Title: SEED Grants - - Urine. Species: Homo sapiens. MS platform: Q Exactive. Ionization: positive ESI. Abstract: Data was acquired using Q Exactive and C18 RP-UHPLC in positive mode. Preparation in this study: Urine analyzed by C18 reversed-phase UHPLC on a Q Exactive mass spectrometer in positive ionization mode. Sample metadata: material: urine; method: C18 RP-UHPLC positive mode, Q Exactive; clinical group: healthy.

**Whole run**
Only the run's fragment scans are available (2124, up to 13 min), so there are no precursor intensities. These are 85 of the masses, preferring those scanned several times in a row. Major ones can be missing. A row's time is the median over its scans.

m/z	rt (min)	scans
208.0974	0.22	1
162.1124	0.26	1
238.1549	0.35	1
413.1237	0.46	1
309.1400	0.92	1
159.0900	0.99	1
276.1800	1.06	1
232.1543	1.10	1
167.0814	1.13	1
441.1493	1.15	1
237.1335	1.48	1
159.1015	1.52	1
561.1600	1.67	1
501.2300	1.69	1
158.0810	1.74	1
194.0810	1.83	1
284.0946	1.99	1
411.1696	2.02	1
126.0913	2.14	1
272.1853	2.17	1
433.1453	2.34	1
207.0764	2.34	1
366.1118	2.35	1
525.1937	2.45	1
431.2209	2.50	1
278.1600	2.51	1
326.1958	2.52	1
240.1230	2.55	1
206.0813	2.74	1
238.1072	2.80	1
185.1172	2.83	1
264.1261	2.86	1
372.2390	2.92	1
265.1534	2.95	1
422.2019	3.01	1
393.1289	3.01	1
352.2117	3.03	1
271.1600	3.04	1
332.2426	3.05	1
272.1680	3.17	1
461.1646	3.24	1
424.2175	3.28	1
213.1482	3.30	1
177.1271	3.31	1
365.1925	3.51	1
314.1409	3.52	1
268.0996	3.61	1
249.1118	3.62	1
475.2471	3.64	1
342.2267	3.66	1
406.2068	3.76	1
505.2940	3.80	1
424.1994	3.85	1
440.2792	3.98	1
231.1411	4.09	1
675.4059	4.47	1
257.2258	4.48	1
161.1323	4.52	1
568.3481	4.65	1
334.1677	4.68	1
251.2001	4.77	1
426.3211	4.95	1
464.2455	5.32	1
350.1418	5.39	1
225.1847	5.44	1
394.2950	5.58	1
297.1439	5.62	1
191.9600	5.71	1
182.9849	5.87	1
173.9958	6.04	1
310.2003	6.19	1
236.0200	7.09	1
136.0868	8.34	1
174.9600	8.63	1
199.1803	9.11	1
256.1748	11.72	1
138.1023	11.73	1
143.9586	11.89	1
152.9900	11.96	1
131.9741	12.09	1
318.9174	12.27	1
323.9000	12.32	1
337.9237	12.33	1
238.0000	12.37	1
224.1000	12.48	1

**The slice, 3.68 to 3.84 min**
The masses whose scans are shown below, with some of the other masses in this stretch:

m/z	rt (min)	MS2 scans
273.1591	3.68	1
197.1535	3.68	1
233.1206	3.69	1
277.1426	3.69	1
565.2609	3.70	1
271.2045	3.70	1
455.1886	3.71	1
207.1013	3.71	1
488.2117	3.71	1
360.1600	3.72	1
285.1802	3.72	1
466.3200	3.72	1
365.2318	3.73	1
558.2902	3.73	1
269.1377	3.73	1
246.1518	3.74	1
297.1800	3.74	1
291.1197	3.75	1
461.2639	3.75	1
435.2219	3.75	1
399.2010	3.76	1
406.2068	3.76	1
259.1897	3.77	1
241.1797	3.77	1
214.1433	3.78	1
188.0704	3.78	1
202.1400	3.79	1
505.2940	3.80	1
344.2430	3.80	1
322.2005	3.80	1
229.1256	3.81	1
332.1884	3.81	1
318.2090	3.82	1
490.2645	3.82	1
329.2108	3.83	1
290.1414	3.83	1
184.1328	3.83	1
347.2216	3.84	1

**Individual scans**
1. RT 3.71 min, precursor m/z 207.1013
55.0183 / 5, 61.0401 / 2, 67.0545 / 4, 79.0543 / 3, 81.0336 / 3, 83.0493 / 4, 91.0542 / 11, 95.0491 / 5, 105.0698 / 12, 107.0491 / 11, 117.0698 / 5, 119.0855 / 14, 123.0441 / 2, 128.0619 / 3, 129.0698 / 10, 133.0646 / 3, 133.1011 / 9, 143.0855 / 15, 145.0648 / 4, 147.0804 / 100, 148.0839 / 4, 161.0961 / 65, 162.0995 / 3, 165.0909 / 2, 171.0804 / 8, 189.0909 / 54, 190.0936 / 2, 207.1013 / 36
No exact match. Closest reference: 7,8-dihydroxy-3,5,7-trimethyl-8H-isochromen-6-one, CC1=CC2=C(C)C(=O)C(C)(O)C(O)C2=CO1 ([M+H]+ 223.0965), shifted by -15.9949 (-O). That gives C12H14O3 ([M+H]+). Most simply one oxygen fewer (a deoxy form), position undetermined. Treat the relationship as a lead only.
Peak formulas, by exact mass: m/z 207.1013 precursor; m/z 189.0909 C12H13O2+ loss of H2O; m/z 161.0961 C11H13O+ loss of CH2O2; m/z 147.0804 C10H11O+ loss of C2H4O2; m/z 145.0648 C10H9O+ loss of C2H6O2; m/z 143.0855 C11H11+ loss of CH2O2 + H2O; m/z 133.1011 C10H13+ loss of C2H2O3; m/z 133.0646 C9H9O+ loss of C3H6O2; m/z 129.0698 C10H9+ loss of C2H6O3; m/z 119.0855 C9H11+ loss of C3H4O3; m/z 117.0698 C9H9+ loss of C3H6O3; m/z 107.0491 C7H7O+ loss of C5H8O2; m/z 105.0698 C8H9+ loss of C4H6O3; m/z 95.0491 C6H7O+ loss of C6H8O2; m/z 91.0542 C7H7+ loss of C5H8O3; m/z 79.0543 C6H7+ loss of C6H8O3; m/z 55.0183 C3H3O+ loss of C9H12O2

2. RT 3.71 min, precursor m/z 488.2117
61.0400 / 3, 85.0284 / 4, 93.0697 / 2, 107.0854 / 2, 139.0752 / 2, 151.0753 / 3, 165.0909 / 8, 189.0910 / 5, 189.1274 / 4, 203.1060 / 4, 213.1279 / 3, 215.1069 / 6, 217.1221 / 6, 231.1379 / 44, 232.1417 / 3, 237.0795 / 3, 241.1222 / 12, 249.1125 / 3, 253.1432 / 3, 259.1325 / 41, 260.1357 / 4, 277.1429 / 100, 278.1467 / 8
C22H34NO11+; most likely C22H30O11 as [M+NH4]+. No structure assigned. Confidence 0.99.
Peak formulas, by exact mass: m/z 277.1429 C16H21O4+; m/z 259.1325 C16H19O3+; m/z 241.1222 C16H17O2+; m/z 231.1379 C15H19O2+; m/z 217.1221 C14H17O2+; m/z 215.1069 C14H15O2+; m/z 189.0910 C12H13O2+; m/z 165.0909 C10H13O2+

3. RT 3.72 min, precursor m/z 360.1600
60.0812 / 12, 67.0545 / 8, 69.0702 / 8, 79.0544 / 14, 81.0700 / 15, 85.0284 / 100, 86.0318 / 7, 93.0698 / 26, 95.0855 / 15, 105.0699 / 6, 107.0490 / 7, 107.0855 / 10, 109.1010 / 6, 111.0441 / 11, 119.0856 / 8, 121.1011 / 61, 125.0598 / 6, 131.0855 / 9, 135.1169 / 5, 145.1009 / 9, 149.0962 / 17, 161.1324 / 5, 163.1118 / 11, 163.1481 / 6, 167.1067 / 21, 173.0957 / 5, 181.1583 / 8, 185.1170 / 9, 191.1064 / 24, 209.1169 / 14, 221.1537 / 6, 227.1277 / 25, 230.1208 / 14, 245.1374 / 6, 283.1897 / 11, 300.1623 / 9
Low-mass fragments fit 163.1481 C12H19+, 163.1118 C11H15O+, 161.1324 C12H17+, 149.0962 C10H13O+, 145.1009 C11H13+, 135.1169 C10H15+, 131.0855 C10H11+, 125.0598 C7H9O2+, 121.1011 C9H13+, 119.0856 C9H11+, 111.0441 C6H7O2+, 109.1010 C8H13+, 107.0855 C8H11+, 105.0699 C8H9+, 95.0855 C7H11+, 93.0698 C7H9+, 85.0284 C4H5O2+, 81.0700 C6H9+, 79.0544 C6H7+, 69.0702 C5H9+, 67.0545 C5H7+, 60.0812 C3H10N+. Often a marker: 85.0284 (the acylcarnitine marker); isomers are possible. No formula scored well. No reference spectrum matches.

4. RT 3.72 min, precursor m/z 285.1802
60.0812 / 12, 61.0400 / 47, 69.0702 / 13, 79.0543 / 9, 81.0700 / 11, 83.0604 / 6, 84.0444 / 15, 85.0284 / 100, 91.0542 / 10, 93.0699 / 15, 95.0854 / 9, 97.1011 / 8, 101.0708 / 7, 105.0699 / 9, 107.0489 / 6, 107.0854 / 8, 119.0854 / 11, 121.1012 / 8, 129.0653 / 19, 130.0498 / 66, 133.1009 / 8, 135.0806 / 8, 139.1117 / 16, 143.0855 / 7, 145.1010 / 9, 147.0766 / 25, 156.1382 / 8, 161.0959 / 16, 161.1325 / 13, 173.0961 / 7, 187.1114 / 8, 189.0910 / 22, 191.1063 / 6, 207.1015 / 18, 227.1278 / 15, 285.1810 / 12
C14H25N2O4+; most likely C14H24N2O4 as [M+H]+. No structure assigned. Confidence 0.80. Class: Carboxylic acids and derivatives.
Peak formulas, by exact mass: m/z 285.1810 precursor; m/z 227.1278 C12H19O4+ loss of C2H6N2; m/z 207.1015 C12H15O3+; m/z 191.1063 C12H15O2+; m/z 189.0910 C12H13O2+; m/z 187.1114 C13H15O+; m/z 173.0961 C12H13O+; m/z 161.1325 C12H17+ loss of C2H8N2O4; m/z 161.0959 C11H13O+; m/z 156.1382 C9H18NO+ loss of C5H7NO3; m/z 147.0766 C5H11N2O3+ loss of C9H14O; m/z 145.1010 C11H13+; m/z 143.0855 C11H11+; m/z 139.1117 C9H15O+ loss of C5H10N2O3; m/z 135.0806 C9H11O+ loss of C5H14N2O3; m/z 133.1009 C10H13+ loss of C4H12N2O4; m/z 130.0498 C5H8NO3+ loss of C9H17NO; m/z 129.0653 C5H9N2O2+ loss of C9H16O2; m/z 121.1012 C9H13+ loss of C5H12N2O4; m/z 119.0854 C9H11+ loss of C5H14N2O4; m/z 107.0854 C8H11+ loss of C6H14N2O4; m/z 107.0489 C7H7O+ loss of C7H18N2O3; m/z 105.0699 C8H9+ loss of C6H16N2O4; m/z 101.0708 C4H9N2O+ loss of C10H16O3; m/z 97.1011 C7H13+ loss of C7H12N2O4; m/z 95.0854 C7H11+ loss of C7H14N2O4; m/z 93.0699 C7H9+ loss of C7H16N2O4; m/z 91.0542 C7H7+ loss of C7H18N2O4; m/z 85.0284 C4H5O2+; m/z 84.0444 C4H6NO+; m/z 83.0604 C4H7N2+; m/z 81.0700 C6H9+; m/z 79.0543 C6H7+; m/z 69.0702 C5H9+; m/z 60.0812 C3H10N+

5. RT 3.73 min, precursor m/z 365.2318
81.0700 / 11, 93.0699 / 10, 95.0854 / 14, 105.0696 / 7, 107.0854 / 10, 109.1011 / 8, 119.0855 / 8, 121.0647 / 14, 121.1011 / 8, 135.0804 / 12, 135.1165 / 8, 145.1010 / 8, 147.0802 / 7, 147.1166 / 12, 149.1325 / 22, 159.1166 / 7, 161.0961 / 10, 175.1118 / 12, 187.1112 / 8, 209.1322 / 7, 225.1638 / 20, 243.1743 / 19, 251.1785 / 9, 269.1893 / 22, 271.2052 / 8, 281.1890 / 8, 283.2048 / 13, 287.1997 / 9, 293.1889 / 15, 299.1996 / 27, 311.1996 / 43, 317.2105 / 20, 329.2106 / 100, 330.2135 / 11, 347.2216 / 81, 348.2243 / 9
Composition C21H33O5+; not identified further. Confidence 1.00.
Peak formulas, by exact mass: m/z 347.2216 C21H31O4+ loss of H2O; m/z 329.2106 C21H29O3+ loss of 2 H2O; m/z 317.2105 C20H29O3+ loss of CH4O2; m/z 311.1996 C21H27O2+ loss of 3 H2O; m/z 299.1996 C20H27O2+; m/z 293.1889 C21H25O+; m/z 287.1997 C19H27O2+ loss of C2H6O3; m/z 283.2048 C20H27O+; m/z 281.1890 C20H25O+; m/z 271.2052 C19H27O+ loss of C2H6O4; m/z 269.1893 C19H25O+; m/z 251.1785 C19H23+; m/z 243.1743 C17H23O+ loss of C4H10O4; m/z 187.1112 C13H15O+ loss of C8H18O4; m/z 175.1118 C12H15O+ loss of C9H18O4; m/z 161.0961 C11H13O+; m/z 159.1166 C12H15+; m/z 149.1325 C11H17+; m/z 147.1166 C11H15+; m/z 147.0802 C10H11O+; m/z 145.1010 C11H13+; m/z 135.1165 C10H15+; m/z 135.0804 C9H11O+; m/z 121.1011 C9H13+; m/z 121.0647 C8H9O+; m/z 119.0855 C9H11+; m/z 109.1011 C8H13+; m/z 107.0854 C8H11+; m/z 105.0696 C8H9+; m/z 95.0854 C7H11+; m/z 93.0699 C7H9+; m/z 81.0700 C6H9+

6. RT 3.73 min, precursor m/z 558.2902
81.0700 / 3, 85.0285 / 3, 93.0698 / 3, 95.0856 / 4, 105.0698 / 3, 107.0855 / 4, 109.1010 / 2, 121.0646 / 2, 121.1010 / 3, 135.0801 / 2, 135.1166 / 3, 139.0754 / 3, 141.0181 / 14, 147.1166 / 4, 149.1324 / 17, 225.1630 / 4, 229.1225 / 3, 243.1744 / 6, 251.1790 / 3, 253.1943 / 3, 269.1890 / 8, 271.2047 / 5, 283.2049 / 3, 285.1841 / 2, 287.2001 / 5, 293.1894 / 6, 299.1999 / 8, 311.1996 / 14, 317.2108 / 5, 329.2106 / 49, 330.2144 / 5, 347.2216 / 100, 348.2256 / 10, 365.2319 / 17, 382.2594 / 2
C27H44NO11+; most likely C27H40O11 as [M+NH4]+. No structure assigned. Confidence 0.95. Class: Steroids and steroid derivatives.
Chance of each structure for C27H40O11 [M+NH4]+: CC12CCC(OC3OC(C(=O)O)C(O)C(O)C3O)CC1CCC1C2C(=O)CC2(C)C1CCC2(O)C(=O)CO (30%); CC12CCC(O)CC1CCC1C2C(=O)CC2(C)C1CCC2(O)C(=O)COC1OC(C(=O)O)C(O)C(O)C1O (19%); something else (51%)
Peak formulas, by exact mass: m/z 365.2319 C21H33O5+ loss of C6H11NO6; m/z 347.2216 C21H31O4+; m/z 329.2106 C21H29O3+; m/z 317.2108 C20H29O3+; m/z 299.1999 C20H27O2+; m/z 293.1894 C21H25O+; m/z 287.2001 C19H27O2+; m/z 271.2047 C19H27O+; m/z 269.1890 C19H25O+; m/z 243.1744 C17H23O+; m/z 149.1324 C11H17+; m/z 141.0181 C6H5O4+

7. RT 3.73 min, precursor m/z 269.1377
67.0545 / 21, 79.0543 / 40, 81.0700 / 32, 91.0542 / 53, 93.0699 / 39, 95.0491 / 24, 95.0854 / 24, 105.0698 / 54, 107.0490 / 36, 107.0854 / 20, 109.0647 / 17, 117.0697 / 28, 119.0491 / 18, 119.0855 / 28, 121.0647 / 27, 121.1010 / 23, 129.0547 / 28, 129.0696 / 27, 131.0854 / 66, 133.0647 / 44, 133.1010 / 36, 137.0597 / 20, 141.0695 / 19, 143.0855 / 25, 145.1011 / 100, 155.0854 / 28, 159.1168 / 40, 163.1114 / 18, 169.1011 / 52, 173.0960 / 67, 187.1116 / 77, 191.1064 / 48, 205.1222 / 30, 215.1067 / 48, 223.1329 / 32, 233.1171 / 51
Composition C14H21O5+; not identified further. Confidence 1.00.
Peak formulas, by exact mass: m/z 233.1171 C14H17O3+ loss of 2 H2O; m/z 223.1329 C13H19O3+ loss of CH2O2; m/z 215.1067 C14H15O2+ loss of 3 H2O; m/z 205.1222 C13H17O2+ loss of CH2O2 + H2O; m/z 191.1064 C12H15O2+ loss of C2H6O3; m/z 187.1116 C13H15O+; m/z 173.0960 C12H13O+; m/z 169.1011 C13H13+; m/z 163.1114 C11H15O+ loss of C3H6O4; m/z 159.1168 C12H15+ loss of C2H6O5; m/z 155.0854 C12H11+; m/z 145.1011 C11H13+ loss of C3H8O5; m/z 143.0855 C11H11+; m/z 141.0695 C11H9+; m/z 137.0597 C8H9O2+ loss of C6H12O3; m/z 133.1010 C10H13+ loss of C4H8O5; m/z 133.0647 C9H9O+ loss of C5H12O4; m/z 131.0854 C10H11+ loss of C4H10O5; m/z 129.0696 C10H9+; m/z 129.0547 C6H9O3+ loss of C8H12O2; m/z 121.1010 C9H13+ loss of C5H8O5; m/z 121.0647 C8H9O+ loss of C6H12O4; m/z 119.0855 C9H11+ loss of C5H10O5; m/z 119.0491 C8H7O+ loss of C6H14O4; m/z 117.0697 C9H9+ loss of C5H12O5; m/z 109.0647 C7H9O+ loss of C7H12O4; m/z 107.0854 C8H11+ loss of C6H10O5; m/z 107.0490 C7H7O+ loss of C7H14O4; m/z 105.0698 C8H9+ loss of C6H12O5; m/z 95.0854 C7H11+ loss of C7H10O5; m/z 95.0491 C6H7O+ loss of C8H14O4; m/z 93.0699 C7H9+ loss of C7H12O5; m/z 91.0542 C7H7+ loss of C7H14O5; m/z 81.0700 C6H9+ loss of C8H12O5; m/z 79.0543 C6H7+ loss of C8H14O5; m/z 67.0545 C5H7+

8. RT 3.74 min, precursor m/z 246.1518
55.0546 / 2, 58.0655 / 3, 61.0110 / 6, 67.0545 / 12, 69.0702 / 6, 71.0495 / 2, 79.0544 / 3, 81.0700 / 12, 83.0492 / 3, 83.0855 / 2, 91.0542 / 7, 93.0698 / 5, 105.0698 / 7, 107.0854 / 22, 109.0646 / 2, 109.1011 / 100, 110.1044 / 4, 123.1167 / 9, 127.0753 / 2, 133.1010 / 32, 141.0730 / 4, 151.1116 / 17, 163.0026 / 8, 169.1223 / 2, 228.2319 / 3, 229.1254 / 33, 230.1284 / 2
Composition C12H24NO2S+; not identified further. Confidence 0.97.
Peak formulas, by exact mass: m/z 229.1254 C12H21O2S+ loss of NH3; m/z 151.1116 C10H15O+; m/z 141.0730 C8H13S+ loss of C4H11NO2; m/z 133.1010 C10H13+; m/z 123.1167 C9H15+ loss of C3H9NO2S; m/z 109.1011 C8H13+ loss of C4H11NO2S; m/z 107.0854 C8H11+; m/z 105.0698 C8H9+; m/z 93.0698 C7H9+; m/z 91.0542 C7H7+; m/z 81.0700 C6H9+ loss of C6H15NO2S; m/z 69.0702 C5H9+ loss of C7H15NO2S; m/z 67.0545 C5H7+ loss of C7H17NO2S; m/z 61.0110 C2H5S+ loss of C10H19NO2

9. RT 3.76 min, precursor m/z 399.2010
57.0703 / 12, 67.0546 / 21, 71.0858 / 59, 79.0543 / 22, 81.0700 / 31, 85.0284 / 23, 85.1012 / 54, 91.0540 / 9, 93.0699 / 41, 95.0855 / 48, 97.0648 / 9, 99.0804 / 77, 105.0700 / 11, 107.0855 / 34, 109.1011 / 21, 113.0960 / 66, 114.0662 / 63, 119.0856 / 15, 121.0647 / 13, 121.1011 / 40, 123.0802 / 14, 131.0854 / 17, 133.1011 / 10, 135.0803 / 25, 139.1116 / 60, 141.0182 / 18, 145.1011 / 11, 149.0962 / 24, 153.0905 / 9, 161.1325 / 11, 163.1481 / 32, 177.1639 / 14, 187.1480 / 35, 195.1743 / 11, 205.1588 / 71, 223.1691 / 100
Composition C20H31O8+; not identified further. Confidence 0.93.
Peak formulas, by exact mass: m/z 223.1691 C14H23O2+ loss of C6H8O6; m/z 205.1588 C14H21O+ loss of C6H10O7; m/z 195.1743 C13H23O+; m/z 187.1480 C14H19+; m/z 177.1639 C13H21+; m/z 163.1481 C12H19+; m/z 161.1325 C12H17+; m/z 153.0905 C9H13O2+; m/z 149.0962 C10H13O+; m/z 145.1011 C11H13+; m/z 141.0182 C6H5O4+; m/z 139.1116 C9H15O+; m/z 135.0803 C9H11O+; m/z 133.1011 C10H13+; m/z 131.0854 C10H11+; m/z 123.0802 C8H11O+; m/z 121.1011 C9H13+; m/z 121.0647 C8H9O+; m/z 119.0856 C9H11+; m/z 113.0960 C7H13O+; m/z 109.1011 C8H13+; m/z 107.0855 C8H11+; m/z 105.0700 C8H9+; m/z 99.0804 C6H11O+; m/z 97.0648 C6H9O+; m/z 95.0855 C7H11+; m/z 93.0699 C7H9+; m/z 91.0540 C7H7+; m/z 85.1012 C6H13+; m/z 85.0284 C4H5O2+; m/z 81.0700 C6H9+; m/z 79.0543 C6H7+; m/z 71.0858 C5H11+; m/z 67.0546 C5H7+; m/z 57.0703 C4H9+

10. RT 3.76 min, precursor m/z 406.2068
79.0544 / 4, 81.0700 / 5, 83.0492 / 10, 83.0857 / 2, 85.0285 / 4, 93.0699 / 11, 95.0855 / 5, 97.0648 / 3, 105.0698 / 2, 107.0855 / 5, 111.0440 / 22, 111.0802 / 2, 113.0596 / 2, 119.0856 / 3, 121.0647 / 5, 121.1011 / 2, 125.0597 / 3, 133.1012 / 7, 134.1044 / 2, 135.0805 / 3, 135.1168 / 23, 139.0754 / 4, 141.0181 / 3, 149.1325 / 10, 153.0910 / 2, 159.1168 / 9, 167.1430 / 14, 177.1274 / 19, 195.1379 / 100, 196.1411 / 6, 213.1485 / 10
C18H32NO9+; most likely C18H28O9 as [M+NH4]+. No structure assigned. Confidence 0.98.
Peak formulas, by exact mass: m/z 213.1485 C12H21O3+ loss of C6H11NO6; m/z 195.1379 C12H19O2+; m/z 177.1274 C12H17O+; m/z 167.1430 C11H19O+; m/z 159.1168 C12H15+; m/z 149.1325 C11H17+; m/z 139.0754 C8H11O2+; m/z 135.1168 C10H15+; m/z 133.1012 C10H13+; m/z 121.0647 C8H9O+; m/z 111.0440 C6H7O2+; m/z 107.0855 C8H11+; m/z 95.0855 C7H11+; m/z 93.0699 C7H9+; m/z 83.0492 C5H7O+; m/z 81.0700 C6H9+; m/z 79.0544 C6H7+

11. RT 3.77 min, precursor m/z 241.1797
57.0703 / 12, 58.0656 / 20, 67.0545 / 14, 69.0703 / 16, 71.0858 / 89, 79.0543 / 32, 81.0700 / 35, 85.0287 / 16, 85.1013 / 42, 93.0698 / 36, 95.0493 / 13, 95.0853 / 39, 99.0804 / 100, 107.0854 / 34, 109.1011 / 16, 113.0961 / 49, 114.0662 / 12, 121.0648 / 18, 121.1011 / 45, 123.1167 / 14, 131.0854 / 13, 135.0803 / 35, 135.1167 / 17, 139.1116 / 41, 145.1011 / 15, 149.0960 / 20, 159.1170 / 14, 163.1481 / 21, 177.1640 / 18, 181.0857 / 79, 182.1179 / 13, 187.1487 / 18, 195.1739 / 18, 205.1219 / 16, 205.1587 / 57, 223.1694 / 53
Composition C14H25O3+; not identified further. Confidence 0.98.
Peak formulas, by exact mass: m/z 223.1694 C14H23O2+ loss of H2O; m/z 205.1587 C14H21O+ loss of 2 H2O; m/z 195.1739 C13H23O+ loss of CH2O2; m/z 187.1487 C14H19+ loss of 3 H2O; m/z 177.1640 C13H21+ loss of CH2O2 + H2O; m/z 163.1481 C12H19+ loss of C2H6O3; m/z 159.1170 C12H15+; m/z 145.1011 C11H13+; m/z 139.1116 C9H15O+ loss of C5H10O2; m/z 135.1167 C10H15+ loss of C4H10O3; m/z 131.0854 C10H11+; m/z 123.1167 C9H15+ loss of C5H10O3; m/z 121.1011 C9H13+ loss of C5H12O3; m/z 121.0648 C8H9O+; m/z 113.0961 C7H13O+ loss of C7H12O2; m/z 109.1011 C8H13+ loss of C6H12O3; m/z 107.0854 C8H11+ loss of C6H14O3; m/z 99.0804 C6H11O+ loss of C8H14O2; m/z 95.0853 C7H11+ loss of C7H14O3; m/z 95.0493 C6H7O+ loss of C8H18O2; m/z 93.0698 C7H9+ loss of C7H16O3; m/z 85.1013 C6H13+ loss of C8H12O3; m/z 85.0287 C4H5O2+ loss of C10H20O; m/z 81.0700 C6H9+ loss of C8H16O3; m/z 79.0543 C6H7+ loss of C8H18O3; m/z 71.0858 C5H11+ loss of C9H14O3; m/z 69.0703 C5H9+ loss of C9H16O3; m/z 67.0545 C5H7+ loss of C9H18O3; m/z 57.0703 C4H9+ loss of C10H16O3

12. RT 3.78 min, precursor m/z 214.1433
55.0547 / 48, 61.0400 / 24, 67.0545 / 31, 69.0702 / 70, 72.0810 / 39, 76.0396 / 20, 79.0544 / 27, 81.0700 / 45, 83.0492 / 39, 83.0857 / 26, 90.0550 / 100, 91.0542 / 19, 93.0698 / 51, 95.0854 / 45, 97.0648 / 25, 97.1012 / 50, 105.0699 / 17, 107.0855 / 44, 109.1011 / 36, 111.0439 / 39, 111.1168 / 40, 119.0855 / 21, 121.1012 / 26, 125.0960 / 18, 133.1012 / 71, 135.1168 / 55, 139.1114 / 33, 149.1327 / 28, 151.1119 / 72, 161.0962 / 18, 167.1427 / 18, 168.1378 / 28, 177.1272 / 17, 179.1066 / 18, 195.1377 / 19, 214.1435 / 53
Composition C11H20NO3+; not identified further. Confidence 1.00.
Peak formulas, by exact mass: m/z 214.1435 precursor; m/z 179.1066 C11H15O2+ loss of H2O + NH3; m/z 168.1378 C10H18NO+ loss of CH2O2; m/z 161.0962 C11H13O+ loss of 2 H2O + NH3; m/z 151.1119 C10H15O+ loss of CH5NO2; m/z 139.1114 C9H15O+ loss of C2H5NO2; m/z 135.1168 C10H15+ loss of CH5NO3; m/z 133.1012 C10H13+; m/z 125.0960 C8H13O+ loss of C3H7NO2; m/z 121.1012 C9H13+ loss of C2H7NO3; m/z 119.0855 C9H11+; m/z 111.1168 C8H15+ loss of C3H5NO3; m/z 111.0439 C6H7O2+ loss of C5H13NO; m/z 109.1011 C8H13+ loss of C3H7NO3; m/z 107.0855 C8H11+ loss of C3H9NO3; m/z 105.0699 C8H9+; m/z 97.1012 C7H13+ loss of C4H7NO3; m/z 97.0648 C6H9O+ loss of C5H11NO2; m/z 95.0854 C7H11+ loss of C4H9NO3; m/z 93.0698 C7H9+ loss of C4H11NO3; m/z 91.0542 C7H7+; m/z 90.0550 C3H8NO2+ loss of C8H12O; m/z 83.0857 C6H11+ loss of C5H9NO3; m/z 83.0492 C5H7O+ loss of C6H13NO2; m/z 81.0700 C6H9+ loss of C5H11NO3; m/z 79.0544 C6H7+ loss of C5H13NO3; m/z 76.0396 C2H6NO2+ loss of C9H14O; m/z 72.0810 C4H10N+ loss of C7H10O3; m/z 69.0702 C5H9+ loss of C6H11NO3; m/z 67.0545 C5H7+ loss of C6H13NO3; m/z 55.0547 C4H7+ loss of C7H13NO3

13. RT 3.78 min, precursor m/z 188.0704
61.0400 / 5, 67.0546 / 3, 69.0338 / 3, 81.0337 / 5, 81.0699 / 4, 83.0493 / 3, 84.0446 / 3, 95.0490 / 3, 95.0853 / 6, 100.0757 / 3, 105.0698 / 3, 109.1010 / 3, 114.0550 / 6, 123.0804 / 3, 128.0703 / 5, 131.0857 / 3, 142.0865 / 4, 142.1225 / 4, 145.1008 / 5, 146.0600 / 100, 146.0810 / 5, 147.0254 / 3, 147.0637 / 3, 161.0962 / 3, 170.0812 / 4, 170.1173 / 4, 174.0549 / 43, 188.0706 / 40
Composition C11H10NO2+; not identified further. Confidence 1.00.
Peak formulas, by exact mass: m/z 188.0706 precursor; m/z 174.0549 C10H8NO2+ loss of CH2; m/z 146.0600 C9H8NO+ loss of C2H2O; m/z 81.0337 C5H5O+ loss of C6H5NO

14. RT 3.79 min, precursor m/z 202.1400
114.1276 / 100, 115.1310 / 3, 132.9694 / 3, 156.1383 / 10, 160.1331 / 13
No formula scored well. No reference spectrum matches.

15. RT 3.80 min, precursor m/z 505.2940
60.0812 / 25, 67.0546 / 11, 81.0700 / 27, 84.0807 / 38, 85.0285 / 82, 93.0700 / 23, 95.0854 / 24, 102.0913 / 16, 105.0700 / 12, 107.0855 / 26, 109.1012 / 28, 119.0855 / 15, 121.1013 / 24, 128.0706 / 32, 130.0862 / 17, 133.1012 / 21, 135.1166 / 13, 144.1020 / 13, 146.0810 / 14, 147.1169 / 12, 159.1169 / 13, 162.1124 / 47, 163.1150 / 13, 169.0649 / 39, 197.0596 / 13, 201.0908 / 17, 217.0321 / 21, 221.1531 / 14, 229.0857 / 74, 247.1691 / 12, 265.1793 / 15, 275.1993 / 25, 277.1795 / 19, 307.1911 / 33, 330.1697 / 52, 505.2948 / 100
Low-mass fragments fit 159.1169 C12H15+, 147.1169 C11H15+, 146.0810 C6H12NO3+, 144.1020 C7H14NO2+, 135.1166 C10H15+, 133.1012 C10H13+, 128.0706 C6H10NO2+, 121.1013 C9H13+, 119.0855 C9H11+, 109.1012 C8H13+, 107.0855 C8H11+, 105.0700 C8H9+, 102.0913 C5H12NO+, 95.0854 C7H11+, 93.0700 C7H9+, 85.0285 C4H5O2+, 84.0807 C5H10N+, 81.0700 C6H9+, 67.0546 C5H7+, 60.0812 C3H10N+. Often a marker: 85.0285 (the acylcarnitine marker), 84.0807 (lysine or pipecolate immonium); isomers are possible. No formula scored well. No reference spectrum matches.

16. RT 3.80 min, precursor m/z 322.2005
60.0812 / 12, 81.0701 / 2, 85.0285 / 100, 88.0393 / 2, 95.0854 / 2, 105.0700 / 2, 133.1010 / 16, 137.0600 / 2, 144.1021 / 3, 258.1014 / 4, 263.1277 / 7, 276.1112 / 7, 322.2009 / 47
C18H28NO4+; most likely C18H27NO4 as [M+H]+. No structure assigned. Confidence 0.80. Class: Fatty Acyls.
Peak formulas, by exact mass: m/z 322.2009 precursor; m/z 263.1277 C15H19O4+ loss of C3H9N; m/z 133.1010 C10H13+ loss of C8H15NO4; m/z 85.0285 C4H5O2+; m/z 60.0812 C3H10N+

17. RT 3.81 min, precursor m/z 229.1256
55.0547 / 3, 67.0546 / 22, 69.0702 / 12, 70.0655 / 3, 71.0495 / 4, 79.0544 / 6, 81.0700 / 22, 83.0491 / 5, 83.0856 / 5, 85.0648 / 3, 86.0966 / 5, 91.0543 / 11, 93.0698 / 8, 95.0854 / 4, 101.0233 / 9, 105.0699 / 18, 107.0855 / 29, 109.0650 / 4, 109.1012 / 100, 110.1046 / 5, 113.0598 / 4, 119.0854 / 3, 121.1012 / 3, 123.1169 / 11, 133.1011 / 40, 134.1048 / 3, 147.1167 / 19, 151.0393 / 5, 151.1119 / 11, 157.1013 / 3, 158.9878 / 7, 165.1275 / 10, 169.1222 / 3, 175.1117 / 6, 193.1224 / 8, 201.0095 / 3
Composition C12H21O2S+; not identified further. Confidence 0.97.
Peak formulas, by exact mass: m/z 193.1224 C12H17O2+; m/z 175.1117 C12H15O+; m/z 165.1275 C11H17O+ loss of CH4OS; m/z 151.1119 C10H15O+ loss of C2H6OS; m/z 147.1167 C11H15+; m/z 133.1011 C10H13+; m/z 123.1169 C9H15+ loss of C3H6O2S; m/z 109.1012 C8H13+ loss of C4H8O2S; m/z 109.0650 C7H9O+ loss of C5H12OS; m/z 107.0855 C8H11+ loss of C4H10O2S; m/z 105.0699 C8H9+; m/z 95.0854 C7H11+ loss of C5H10O2S; m/z 93.0698 C7H9+ loss of C5H12O2S; m/z 91.0543 C7H7+; m/z 83.0856 C6H11+ loss of C6H10O2S; m/z 83.0491 C5H7O+ loss of C7H14OS; m/z 81.0700 C6H9+ loss of C6H12O2S; m/z 79.0544 C6H7+ loss of C6H14O2S; m/z 71.0495 C4H7O+ loss of C8H14OS; m/z 69.0702 C5H9+ loss of C7H12O2S; m/z 67.0546 C5H7+ loss of C7H14O2S

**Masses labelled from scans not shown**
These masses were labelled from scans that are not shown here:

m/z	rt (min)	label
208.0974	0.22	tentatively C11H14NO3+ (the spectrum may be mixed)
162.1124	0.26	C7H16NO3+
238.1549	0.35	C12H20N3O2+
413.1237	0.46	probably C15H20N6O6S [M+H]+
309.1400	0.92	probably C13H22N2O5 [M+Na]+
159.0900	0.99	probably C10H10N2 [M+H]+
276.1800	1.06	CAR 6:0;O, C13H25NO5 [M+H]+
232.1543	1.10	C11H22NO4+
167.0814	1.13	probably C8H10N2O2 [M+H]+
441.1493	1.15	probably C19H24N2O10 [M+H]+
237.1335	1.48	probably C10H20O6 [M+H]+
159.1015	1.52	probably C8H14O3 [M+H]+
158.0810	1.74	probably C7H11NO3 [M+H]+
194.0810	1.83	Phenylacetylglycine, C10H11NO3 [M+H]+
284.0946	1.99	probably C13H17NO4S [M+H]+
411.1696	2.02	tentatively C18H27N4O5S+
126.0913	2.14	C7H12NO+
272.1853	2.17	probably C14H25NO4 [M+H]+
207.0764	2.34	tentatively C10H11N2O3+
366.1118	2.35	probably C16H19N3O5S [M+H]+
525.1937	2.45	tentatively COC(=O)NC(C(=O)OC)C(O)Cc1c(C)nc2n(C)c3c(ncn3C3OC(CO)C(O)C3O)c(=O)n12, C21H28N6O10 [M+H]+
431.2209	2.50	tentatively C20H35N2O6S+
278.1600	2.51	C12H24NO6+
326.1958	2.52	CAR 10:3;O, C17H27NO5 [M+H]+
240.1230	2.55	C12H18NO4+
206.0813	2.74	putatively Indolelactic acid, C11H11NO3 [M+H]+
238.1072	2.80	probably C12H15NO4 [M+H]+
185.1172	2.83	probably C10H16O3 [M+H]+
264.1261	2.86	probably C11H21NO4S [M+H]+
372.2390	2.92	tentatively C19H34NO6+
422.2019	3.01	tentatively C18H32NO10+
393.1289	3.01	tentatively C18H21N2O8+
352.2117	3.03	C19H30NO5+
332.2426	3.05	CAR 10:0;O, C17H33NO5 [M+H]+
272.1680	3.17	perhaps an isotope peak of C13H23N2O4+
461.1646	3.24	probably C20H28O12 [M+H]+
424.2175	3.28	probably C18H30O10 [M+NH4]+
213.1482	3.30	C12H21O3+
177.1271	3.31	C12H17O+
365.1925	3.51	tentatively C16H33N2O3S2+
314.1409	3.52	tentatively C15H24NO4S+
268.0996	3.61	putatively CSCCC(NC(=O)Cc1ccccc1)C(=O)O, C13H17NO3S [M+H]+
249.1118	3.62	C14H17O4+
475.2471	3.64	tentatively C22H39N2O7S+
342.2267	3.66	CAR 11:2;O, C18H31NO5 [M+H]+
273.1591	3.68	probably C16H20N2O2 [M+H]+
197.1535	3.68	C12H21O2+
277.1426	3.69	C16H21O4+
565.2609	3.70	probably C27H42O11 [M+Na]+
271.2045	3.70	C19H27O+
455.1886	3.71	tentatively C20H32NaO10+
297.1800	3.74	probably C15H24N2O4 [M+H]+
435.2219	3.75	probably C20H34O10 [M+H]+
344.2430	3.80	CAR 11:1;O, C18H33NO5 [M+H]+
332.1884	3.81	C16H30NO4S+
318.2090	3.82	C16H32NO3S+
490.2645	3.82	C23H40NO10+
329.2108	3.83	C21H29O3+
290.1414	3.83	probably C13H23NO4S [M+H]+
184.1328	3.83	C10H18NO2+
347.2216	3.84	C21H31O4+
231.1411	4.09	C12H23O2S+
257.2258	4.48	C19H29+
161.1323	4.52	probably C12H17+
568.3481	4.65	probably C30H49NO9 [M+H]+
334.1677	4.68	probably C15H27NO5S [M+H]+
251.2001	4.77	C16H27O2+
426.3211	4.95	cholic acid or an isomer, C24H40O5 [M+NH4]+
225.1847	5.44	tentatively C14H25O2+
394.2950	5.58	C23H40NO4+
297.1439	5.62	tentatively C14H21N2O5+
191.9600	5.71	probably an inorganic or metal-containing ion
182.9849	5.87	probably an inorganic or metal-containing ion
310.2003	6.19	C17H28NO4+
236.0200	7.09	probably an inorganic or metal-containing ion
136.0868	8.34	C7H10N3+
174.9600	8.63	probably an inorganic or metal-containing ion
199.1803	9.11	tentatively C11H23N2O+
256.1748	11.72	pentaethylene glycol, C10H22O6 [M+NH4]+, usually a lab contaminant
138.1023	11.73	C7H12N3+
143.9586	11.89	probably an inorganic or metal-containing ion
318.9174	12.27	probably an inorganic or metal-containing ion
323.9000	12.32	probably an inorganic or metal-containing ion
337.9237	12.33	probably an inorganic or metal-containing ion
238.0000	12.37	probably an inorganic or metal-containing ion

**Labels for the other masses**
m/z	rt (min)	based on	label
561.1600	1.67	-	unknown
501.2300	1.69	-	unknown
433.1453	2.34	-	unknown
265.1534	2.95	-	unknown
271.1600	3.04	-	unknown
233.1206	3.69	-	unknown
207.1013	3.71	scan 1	probably C12H14O3 [M+H]+
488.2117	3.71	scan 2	probably C22H30O11 [M+NH4]+
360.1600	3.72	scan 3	unknown
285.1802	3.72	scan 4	probably C14H24N2O4 [M+H]+
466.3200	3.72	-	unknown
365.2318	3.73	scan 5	C21H33O5+
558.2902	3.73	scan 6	probably C27H40O11 [M+NH4]+
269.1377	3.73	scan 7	C14H21O5+
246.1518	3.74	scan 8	C12H24NO2S+
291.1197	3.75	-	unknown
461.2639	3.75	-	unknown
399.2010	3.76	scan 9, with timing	probably [M+H-2H2O]+ of the molecule that gives 435.2219 (C20H34O10)
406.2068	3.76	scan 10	probably C18H28O9 [M+NH4]+
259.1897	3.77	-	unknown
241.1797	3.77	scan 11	C14H25O3+
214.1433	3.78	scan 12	C11H20NO3+
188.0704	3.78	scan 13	C11H10NO2+
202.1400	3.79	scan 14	unknown
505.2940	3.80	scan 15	unknown
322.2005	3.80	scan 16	probably C18H27NO4 [M+H]+
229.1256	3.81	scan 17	C12H21O2S+
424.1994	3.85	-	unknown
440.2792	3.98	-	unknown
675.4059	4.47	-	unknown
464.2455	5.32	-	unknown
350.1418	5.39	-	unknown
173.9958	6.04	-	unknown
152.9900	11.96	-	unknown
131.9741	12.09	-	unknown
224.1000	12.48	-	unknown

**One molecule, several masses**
- At 3.75 min, 2 masses probably come from one molecule, C20H34O10: 435.2219 [M+H]+ and 399.2010 [M+H-2H2O]+.